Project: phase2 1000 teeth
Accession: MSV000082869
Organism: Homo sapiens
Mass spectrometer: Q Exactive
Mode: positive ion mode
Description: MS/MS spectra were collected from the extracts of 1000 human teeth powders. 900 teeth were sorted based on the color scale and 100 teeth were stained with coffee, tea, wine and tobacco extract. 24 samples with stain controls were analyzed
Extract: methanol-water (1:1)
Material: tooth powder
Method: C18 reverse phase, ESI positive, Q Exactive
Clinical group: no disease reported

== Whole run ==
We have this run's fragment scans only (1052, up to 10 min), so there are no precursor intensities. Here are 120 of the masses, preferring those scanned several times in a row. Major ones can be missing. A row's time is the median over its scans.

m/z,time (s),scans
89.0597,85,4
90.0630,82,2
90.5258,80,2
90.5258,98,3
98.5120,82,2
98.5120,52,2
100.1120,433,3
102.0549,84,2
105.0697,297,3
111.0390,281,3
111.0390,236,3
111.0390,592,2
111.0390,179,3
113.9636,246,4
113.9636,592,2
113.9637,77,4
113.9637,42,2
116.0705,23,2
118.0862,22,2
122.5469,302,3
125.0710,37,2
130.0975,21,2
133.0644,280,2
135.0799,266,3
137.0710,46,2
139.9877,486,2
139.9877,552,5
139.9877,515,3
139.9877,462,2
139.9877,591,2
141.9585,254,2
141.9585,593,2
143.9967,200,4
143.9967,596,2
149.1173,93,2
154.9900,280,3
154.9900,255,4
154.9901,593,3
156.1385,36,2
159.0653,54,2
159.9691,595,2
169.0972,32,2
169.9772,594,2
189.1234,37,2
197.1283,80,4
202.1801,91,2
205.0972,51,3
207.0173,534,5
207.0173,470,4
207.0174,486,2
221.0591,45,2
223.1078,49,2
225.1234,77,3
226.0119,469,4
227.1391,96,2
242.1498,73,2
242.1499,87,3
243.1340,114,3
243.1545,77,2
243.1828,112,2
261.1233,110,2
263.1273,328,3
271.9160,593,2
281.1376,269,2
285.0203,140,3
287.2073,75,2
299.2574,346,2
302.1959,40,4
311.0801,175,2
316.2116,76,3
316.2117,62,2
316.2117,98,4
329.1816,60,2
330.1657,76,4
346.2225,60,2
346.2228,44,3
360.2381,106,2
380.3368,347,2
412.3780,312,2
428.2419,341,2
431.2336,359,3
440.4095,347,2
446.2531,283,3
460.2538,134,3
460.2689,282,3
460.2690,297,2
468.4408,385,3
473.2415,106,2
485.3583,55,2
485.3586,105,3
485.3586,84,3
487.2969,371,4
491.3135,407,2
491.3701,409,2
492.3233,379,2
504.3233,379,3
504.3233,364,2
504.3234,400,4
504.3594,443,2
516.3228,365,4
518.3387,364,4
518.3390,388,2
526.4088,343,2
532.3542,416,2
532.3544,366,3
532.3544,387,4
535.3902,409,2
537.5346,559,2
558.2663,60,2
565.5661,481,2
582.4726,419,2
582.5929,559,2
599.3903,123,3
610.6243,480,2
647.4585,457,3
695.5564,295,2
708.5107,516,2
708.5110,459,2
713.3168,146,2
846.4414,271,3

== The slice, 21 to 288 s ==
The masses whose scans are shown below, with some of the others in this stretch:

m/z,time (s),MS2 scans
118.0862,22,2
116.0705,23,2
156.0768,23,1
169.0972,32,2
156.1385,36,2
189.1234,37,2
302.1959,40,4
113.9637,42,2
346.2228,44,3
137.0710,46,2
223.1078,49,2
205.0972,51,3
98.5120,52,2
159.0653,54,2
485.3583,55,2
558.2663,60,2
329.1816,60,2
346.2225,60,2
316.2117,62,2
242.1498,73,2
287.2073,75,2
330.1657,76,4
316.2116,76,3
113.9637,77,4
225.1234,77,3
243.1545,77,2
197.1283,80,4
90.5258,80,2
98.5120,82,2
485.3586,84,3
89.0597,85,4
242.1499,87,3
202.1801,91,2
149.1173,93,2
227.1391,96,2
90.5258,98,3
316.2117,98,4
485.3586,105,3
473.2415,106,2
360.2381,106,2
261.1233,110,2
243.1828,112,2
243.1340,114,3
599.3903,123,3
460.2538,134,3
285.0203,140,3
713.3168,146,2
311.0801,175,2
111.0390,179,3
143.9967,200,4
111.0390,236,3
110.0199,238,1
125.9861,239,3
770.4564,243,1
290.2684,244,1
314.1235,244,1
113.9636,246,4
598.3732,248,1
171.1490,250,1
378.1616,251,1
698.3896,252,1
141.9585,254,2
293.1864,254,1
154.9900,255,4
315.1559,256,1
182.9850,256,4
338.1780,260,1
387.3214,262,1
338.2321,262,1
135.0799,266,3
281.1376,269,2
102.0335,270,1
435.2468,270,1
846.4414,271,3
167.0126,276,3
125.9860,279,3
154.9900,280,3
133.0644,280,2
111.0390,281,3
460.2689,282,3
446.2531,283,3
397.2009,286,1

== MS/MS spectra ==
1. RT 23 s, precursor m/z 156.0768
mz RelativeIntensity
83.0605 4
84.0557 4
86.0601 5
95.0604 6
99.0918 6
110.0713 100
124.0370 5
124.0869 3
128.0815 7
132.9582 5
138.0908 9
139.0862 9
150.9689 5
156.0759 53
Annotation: Likely formula C6H9N3O2 ([M+H]+, ion C6H10N3O2+). (p = 0.81).
Peak assignments:
  84.0557 = C3H6N3+ (loss of C3H4O2)
  86.0601 = C4H8NO+ (loss of C2H2N2O)
  95.0604 = C5H7N2+ (loss of CH3NO2)
  110.0713 = C5H8N3+ (loss of CH2O2)
  128.0815 = C5H10N3O+ (loss of CO)
  156.0759 = C6H10N3O2+ (precursor)
Possible structures for C6H9N3O2 [M+H]+ (probability):
  histidine, NC(Cc1c[nH]cn1)C(=O)O: 0.17
  none of these: 0.83

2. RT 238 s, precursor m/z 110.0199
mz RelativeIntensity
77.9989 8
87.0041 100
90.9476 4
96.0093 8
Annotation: Reads as inorganic or metal-containing ion. A better scan would help confirm this. (p = 0.90)

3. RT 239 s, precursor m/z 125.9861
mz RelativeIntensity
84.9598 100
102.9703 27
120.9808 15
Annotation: Reads as calcium adduct ion (CaC3H4NO2+). (p = 0.65)

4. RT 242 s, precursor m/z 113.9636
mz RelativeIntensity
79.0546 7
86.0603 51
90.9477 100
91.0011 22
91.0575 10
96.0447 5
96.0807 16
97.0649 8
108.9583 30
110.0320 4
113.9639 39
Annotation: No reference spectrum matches. No confident formula.

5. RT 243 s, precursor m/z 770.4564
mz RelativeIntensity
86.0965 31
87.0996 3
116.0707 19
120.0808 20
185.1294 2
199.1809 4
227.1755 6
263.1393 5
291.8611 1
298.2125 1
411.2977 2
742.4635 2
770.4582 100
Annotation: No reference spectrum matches. No confident formula. Fragments with one fitting formula: 120.0808 C8H10N+, 116.0707 C5H10NO2+, 86.0965 C5H12N+. Possible markers: 120.0808 (phenylalanine immonium), 86.0965 (leucine or isoleucine immonium).

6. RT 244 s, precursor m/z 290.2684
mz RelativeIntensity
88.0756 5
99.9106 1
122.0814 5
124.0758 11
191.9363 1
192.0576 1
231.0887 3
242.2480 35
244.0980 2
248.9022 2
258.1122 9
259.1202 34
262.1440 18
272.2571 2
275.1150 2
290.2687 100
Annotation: Best ion formula, uncertain: C16H36NO3+. A better scan would help confirm this.

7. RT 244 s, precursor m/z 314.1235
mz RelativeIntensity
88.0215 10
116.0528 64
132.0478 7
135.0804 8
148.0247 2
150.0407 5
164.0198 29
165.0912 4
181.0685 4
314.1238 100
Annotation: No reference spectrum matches. Ranked ion formulas (unconfirmed): C15H24NO2S2+ 0.76. If right, neutral C15H23NO2S2, [M+H]+. Assuming C15H24NO2S2+: fragments: 181.0685 C10H13OS+, 165.0912 C10H13O2+, 164.0198 C5H10NOS2+, 150.0407 C5H12NS2+, 135.0804 C9H11O+, 132.0478 C5H10NOS+, 116.0528 C5H10NS+, 88.0215 C3H6NS+.

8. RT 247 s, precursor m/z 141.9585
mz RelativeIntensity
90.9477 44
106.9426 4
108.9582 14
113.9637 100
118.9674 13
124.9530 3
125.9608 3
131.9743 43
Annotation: Reads as inorganic or metal-containing ion. (p = 0.80)

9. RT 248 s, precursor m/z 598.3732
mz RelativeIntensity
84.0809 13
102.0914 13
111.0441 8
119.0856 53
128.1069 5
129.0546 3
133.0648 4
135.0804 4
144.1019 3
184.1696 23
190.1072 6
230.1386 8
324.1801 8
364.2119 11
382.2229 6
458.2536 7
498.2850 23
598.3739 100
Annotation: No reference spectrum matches. Ranked ion formulas (unconfirmed): C35H52NO7+ 0.75. Assuming C35H52NO7+: fragments: 498.2850 C29H40NO6+, 458.2536 C26H36NO6+, 382.2229 C20H32NO6+, 364.2119 C20H30NO5+, 324.1801 C17H26NO5+, 230.1386 C11H20NO4+, 190.1072 C8H16NO4+, 184.1696 C11H22NO+, 135.0804 C9H11O+, 133.0648 C9H9O+, 129.0546 C6H9O3+, 119.0856 C9H11+, 111.0441 C6H7O2+.

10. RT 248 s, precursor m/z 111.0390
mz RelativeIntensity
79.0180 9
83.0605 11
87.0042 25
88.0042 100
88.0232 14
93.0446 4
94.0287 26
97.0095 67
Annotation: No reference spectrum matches. No confident formula.

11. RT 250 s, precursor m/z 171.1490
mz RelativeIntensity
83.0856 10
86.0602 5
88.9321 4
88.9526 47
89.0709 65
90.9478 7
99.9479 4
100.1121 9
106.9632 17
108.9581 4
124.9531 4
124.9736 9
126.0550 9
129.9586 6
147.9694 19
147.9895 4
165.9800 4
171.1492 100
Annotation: Likely formula C9H18N2O ([M+H]+, ion C9H19N2O+).

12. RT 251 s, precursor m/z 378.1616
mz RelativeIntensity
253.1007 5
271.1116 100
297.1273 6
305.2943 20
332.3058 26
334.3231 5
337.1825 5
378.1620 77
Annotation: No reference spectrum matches. Ranked ion formulas (unconfirmed): C19H22F2N3O3+ 0.17.

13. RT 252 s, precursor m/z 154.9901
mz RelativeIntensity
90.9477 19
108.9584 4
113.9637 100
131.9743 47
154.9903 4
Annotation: Reads as inorganic or metal-containing ion. (p = 0.80)

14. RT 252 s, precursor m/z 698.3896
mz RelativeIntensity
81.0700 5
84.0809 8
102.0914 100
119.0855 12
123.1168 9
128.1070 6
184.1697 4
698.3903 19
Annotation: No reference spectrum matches. Ranked ion formulas (unconfirmed): C39H56NO10+ 0.58. Assuming C39H56NO10+: fragment formulas: 128.1070 C7H14NO+, 123.1168 C9H15+, 119.0855 C9H11+, 102.0914 C5H12NO+, 84.0809 C5H10N+, 81.0700 C6H9+.

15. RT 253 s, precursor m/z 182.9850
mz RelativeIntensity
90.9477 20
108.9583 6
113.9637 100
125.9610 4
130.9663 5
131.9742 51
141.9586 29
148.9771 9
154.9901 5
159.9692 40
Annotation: Reads as iron adduct ion (FeC5H7N2O2+). (p = 0.91)

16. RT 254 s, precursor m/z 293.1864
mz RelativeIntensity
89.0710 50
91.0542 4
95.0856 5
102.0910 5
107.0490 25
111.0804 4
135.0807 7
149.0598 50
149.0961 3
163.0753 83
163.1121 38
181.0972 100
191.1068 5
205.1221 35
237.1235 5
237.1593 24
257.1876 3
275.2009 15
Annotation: Likely formula C16H24N2O3 ([M+H]+, ion C16H25N2O3+). (p = 0.83). Likely class: Benzene and substituted derivatives.
Peak assignments:
  89.0710 = C3H9N2O+
  91.0542 = C7H7+
  95.0856 = C7H11+
  102.0910 = C5H12NO+
  107.0490 = C7H7O+
  135.0807 = C9H11O+
  149.0598 = C9H9O2+
  163.0753 = C10H11O2+
  163.1121 = C11H15O+
  181.0972 = C9H13N2O2+
  191.1068 = C12H15O2+
  205.1221 = C13H17O2+ (loss of C3H8N2O)
  237.1235 = C12H17N2O3+ (loss of C4H8)
  237.1593 = C13H21N2O2+ (loss of C3H4O)

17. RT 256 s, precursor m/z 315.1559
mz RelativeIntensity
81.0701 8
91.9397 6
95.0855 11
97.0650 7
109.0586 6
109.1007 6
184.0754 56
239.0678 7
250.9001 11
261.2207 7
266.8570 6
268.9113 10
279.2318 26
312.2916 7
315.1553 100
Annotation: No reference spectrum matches. No confident formula. Fragments with one fitting formula: 109.1007 C8H13+, 97.0650 C6H9O+, 95.0855 C7H11+, 81.0701 C6H9+.

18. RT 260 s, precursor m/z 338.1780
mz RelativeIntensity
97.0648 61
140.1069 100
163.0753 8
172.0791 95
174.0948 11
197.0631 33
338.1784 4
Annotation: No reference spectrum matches. Ranked ion formulas (unconfirmed): C18H28NO3S+ 0.90. If right, neutral C18H27NO3S, [M+H]+. Assuming C18H28NO3S+: assigned product ions: 197.0631 C10H13O2S+, 174.0948 C8H16NOS+, 172.0791 C8H14NOS+, 163.0753 C10H11O2+, 140.1069 C8H14NO+, 97.0648 C6H9O+.

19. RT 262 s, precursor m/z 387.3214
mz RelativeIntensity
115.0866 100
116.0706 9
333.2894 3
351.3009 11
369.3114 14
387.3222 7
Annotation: [M+H]+ of C21H42N2O4; a weak lead is 3-hydroxyhexadecanoyl ornithine, CCCCCCCCCCCCCC(O)CC(=O)NC(CCCN)C(=O)O or something close to it. (p = 0.62). Likely class: Carboxylic acids and derivatives.
Peak assignments:
  115.0866 = C5H11N2O+
  116.0706 = C5H10NO2+
  351.3009 = C21H39N2O2+ (loss of 2 H2O)
  369.3114 = C21H41N2O3+ (loss of H2O)
  387.3222 = C21H43N2O4+ (precursor)

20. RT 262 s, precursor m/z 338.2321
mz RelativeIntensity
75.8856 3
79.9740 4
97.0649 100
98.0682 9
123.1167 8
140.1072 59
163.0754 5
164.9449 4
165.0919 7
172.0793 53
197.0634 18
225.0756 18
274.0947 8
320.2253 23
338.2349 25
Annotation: Best ion formula, uncertain: C19H32NO4+. Another ion of the same compound would help confirm this. (p = 0.64).
Peak assignments:
  97.0649 = C6H9O+
  123.1167 = C9H15+
  140.1072 = C8H14NO+
  163.0754 = C10H11O2+
  165.0919 = C10H13O2+
  338.2349 = C19H32NO4+ (precursor)

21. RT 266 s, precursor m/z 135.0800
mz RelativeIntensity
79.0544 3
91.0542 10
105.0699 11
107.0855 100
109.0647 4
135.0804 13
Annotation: Likely formula C9H10O ([M+H]+, ion C9H11O+). (p = 0.88). Likely class: Benzene and substituted derivatives.
Peak assignments:
  91.0542 = C7H7+ (loss of C2H4O)
  105.0699 = C8H9+ (loss of CH2O)
  107.0855 = C8H11+ (loss of CO)
  109.0647 = C7H9O+ (loss of C2H2)
  135.0804 = C9H11O+ (precursor)
Possible structures for C9H10O [M+H]+ (probability):
  3,4-Dimethylbenzaldehyde, Cc1ccc(C=O)cc1C: 0.15
  2,4-Dimethylbenzaldehyde, Cc1ccc(C=O)c(C)c1: 0.07
  3,5-Dimethylbenzaldehyde, Cc1cc(C)cc(C=O)c1: 0.04
  none of these: 0.74

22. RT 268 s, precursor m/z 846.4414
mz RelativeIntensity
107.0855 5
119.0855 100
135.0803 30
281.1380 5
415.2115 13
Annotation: [2M+NH4]+ of C24H30O6; a weak lead is Dimethyldibenzylidene sorbitol, Cc1ccc(C2OC3COC(c4ccc(C)c(C)c4)OC3C(C(O)CO)O2)cc1C or something close to it. Another ion of the same compound would help confirm this. (p = 0.53).
Peak assignments:
  107.0855 = C8H11+
  119.0855 = C9H11+
  135.0803 = C9H11O+
  281.1380 = C15H21O5+
  415.2115 = C24H31O6+

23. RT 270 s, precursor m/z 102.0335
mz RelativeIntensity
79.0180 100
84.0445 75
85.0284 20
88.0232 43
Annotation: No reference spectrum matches. No confident formula.

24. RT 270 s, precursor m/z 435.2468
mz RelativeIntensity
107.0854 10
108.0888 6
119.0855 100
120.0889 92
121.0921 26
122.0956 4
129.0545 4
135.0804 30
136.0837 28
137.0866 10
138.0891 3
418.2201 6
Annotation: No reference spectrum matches. No confident formula. Fragments with one fitting formula: 135.0804 C9H11O+, 119.0855 C9H11+, 107.0854 C8H11+.

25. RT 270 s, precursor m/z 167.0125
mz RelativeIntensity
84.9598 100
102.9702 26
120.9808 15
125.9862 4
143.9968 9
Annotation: Reads as inorganic or metal-containing ion. (p = 0.80)

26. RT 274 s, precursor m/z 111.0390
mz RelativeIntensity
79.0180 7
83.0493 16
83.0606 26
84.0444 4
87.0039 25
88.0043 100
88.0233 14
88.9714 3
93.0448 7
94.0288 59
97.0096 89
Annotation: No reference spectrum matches. No confident formula.

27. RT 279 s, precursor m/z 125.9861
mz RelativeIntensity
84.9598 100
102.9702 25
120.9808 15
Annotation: Reads as calcium adduct ion (CaC3H4NO2+). (p = 0.65)

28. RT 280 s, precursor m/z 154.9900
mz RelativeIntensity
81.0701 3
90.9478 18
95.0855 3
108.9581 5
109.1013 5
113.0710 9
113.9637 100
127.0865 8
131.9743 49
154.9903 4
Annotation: Reads as inorganic or metal-containing ion. (p = 0.80)

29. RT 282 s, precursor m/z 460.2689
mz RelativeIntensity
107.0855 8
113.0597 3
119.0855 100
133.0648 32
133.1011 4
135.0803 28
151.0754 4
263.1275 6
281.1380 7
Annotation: Likely formula C26H34O6 ([M+NH4]+, ion C26H38NO6+). A better scan would help confirm this. (p = 0.76).
Peak assignments:
  107.0855 = C8H11+
  119.0855 = C9H11+
  133.0648 = C9H9O+
  133.1011 = C10H13+
  135.0803 = C9H11O+
  263.1275 = C15H19O4+
  281.1380 = C15H21O5+

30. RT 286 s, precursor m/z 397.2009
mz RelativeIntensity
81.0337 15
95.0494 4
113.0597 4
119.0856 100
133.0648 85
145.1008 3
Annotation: Composition C24H29O5+; not identified further. A better scan would help confirm this. (p = 0.93).
Peak assignments:
  81.0337 = C5H5O+
  95.0494 = C6H7O+
  113.0597 = C6H9O2+
  119.0856 = C9H11+
  133.0648 = C9H9O+

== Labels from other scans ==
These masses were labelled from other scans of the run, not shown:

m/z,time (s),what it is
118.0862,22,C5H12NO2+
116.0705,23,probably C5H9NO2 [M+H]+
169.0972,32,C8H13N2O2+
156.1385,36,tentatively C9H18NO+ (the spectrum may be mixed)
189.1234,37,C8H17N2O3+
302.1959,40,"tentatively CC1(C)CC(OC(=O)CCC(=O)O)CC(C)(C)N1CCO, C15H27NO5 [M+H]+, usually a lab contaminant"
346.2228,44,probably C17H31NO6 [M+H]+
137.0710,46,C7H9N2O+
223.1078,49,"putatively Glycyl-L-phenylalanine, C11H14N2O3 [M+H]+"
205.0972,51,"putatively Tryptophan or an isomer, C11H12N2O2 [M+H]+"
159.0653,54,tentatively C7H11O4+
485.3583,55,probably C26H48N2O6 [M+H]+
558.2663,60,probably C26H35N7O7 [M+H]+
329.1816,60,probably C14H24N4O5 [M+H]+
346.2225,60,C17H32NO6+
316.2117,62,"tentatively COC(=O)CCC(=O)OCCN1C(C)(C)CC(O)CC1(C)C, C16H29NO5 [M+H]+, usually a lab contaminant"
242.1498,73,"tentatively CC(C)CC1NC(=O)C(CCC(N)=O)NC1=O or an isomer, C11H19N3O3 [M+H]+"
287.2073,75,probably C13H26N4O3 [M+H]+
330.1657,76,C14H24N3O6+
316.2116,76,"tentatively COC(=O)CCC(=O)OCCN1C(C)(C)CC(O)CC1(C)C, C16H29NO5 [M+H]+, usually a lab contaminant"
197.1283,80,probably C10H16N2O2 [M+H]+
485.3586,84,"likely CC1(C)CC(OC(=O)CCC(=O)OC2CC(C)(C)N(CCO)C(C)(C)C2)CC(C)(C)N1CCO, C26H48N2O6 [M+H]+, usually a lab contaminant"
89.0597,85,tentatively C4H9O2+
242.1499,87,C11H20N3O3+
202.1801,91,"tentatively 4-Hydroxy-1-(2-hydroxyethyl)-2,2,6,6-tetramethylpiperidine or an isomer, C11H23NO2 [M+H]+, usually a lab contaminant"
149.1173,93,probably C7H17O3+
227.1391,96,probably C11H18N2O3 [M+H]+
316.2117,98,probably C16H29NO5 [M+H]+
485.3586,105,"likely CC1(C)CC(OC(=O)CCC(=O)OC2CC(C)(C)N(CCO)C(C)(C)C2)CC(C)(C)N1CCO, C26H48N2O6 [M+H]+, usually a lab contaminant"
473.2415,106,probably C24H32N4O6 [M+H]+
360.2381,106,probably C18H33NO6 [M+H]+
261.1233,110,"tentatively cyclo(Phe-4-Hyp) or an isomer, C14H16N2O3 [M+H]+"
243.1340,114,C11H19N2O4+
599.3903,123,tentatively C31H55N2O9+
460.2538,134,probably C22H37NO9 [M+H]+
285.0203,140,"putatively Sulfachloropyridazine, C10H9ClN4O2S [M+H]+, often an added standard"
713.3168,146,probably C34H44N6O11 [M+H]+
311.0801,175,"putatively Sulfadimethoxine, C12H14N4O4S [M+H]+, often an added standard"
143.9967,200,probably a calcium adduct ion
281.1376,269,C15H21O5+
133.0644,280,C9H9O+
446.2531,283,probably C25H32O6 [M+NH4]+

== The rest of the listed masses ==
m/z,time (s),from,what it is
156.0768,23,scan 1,probably C6H9N3O2 [M+H]+
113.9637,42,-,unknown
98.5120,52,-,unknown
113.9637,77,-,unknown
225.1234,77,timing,probably [M+H-NH3]+ of the molecule that gives 242.1498 (tentatively CC(C)CC1NC(=O)C(CCC(N)=O)NC1=O or an isomer)
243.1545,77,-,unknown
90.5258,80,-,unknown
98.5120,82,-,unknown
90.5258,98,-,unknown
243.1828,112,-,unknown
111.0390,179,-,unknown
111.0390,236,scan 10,unknown
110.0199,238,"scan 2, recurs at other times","probably an inorganic or metal-containing ion (perhaps background, or a peak's tail)"
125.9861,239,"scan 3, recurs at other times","probably a calcium adduct ion (perhaps background, or a peak's tail)"
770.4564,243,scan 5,unknown
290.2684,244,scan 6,tentatively C16H36NO3+
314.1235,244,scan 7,unknown
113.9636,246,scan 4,unknown
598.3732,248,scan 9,unknown
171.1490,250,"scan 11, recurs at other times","probably C9H18N2O [M+H]+ (perhaps background, or a peak's tail)"
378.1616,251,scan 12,unknown
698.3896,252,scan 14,unknown
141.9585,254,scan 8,probably an inorganic or metal-containing ion
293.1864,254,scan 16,probably C16H24N2O3 [M+H]+
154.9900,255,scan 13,probably an inorganic or metal-containing ion
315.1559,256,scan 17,unknown
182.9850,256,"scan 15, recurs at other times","probably an iron adduct ion (perhaps background, or a peak's tail)"
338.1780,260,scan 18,unknown
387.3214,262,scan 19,"tentatively 3-hydroxyhexadecanoyl ornithine or an isomer, C21H42N2O4 [M+H]+"
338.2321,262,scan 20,tentatively C19H32NO4+
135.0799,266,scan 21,probably C9H10O [M+H]+
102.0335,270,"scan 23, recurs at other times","unknown (perhaps background, or a peak's tail)"
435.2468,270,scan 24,unknown
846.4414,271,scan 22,"tentatively Dimethyldibenzylidene sorbitol or an isomer, C24H30O6 [2M+NH4]+"
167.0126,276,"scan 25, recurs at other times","probably an inorganic or metal-containing ion (perhaps background, or a peak's tail)"
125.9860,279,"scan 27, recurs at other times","probably a calcium adduct ion (perhaps background, or a peak's tail)"
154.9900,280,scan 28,probably an inorganic or metal-containing ion
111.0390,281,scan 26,unknown
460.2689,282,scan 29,probably C26H34O6 [M+NH4]+
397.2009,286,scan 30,probably C24H29O5+

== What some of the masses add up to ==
- At 73 s, 2 masses probably come from one molecule, tentatively CC(C)CC1NC(=O)C(CCC(N)=O)NC1=O or an isomer (C11H19N3O3): 242.1498 [M+H]+ and 225.1234 [M+H-NH3]+.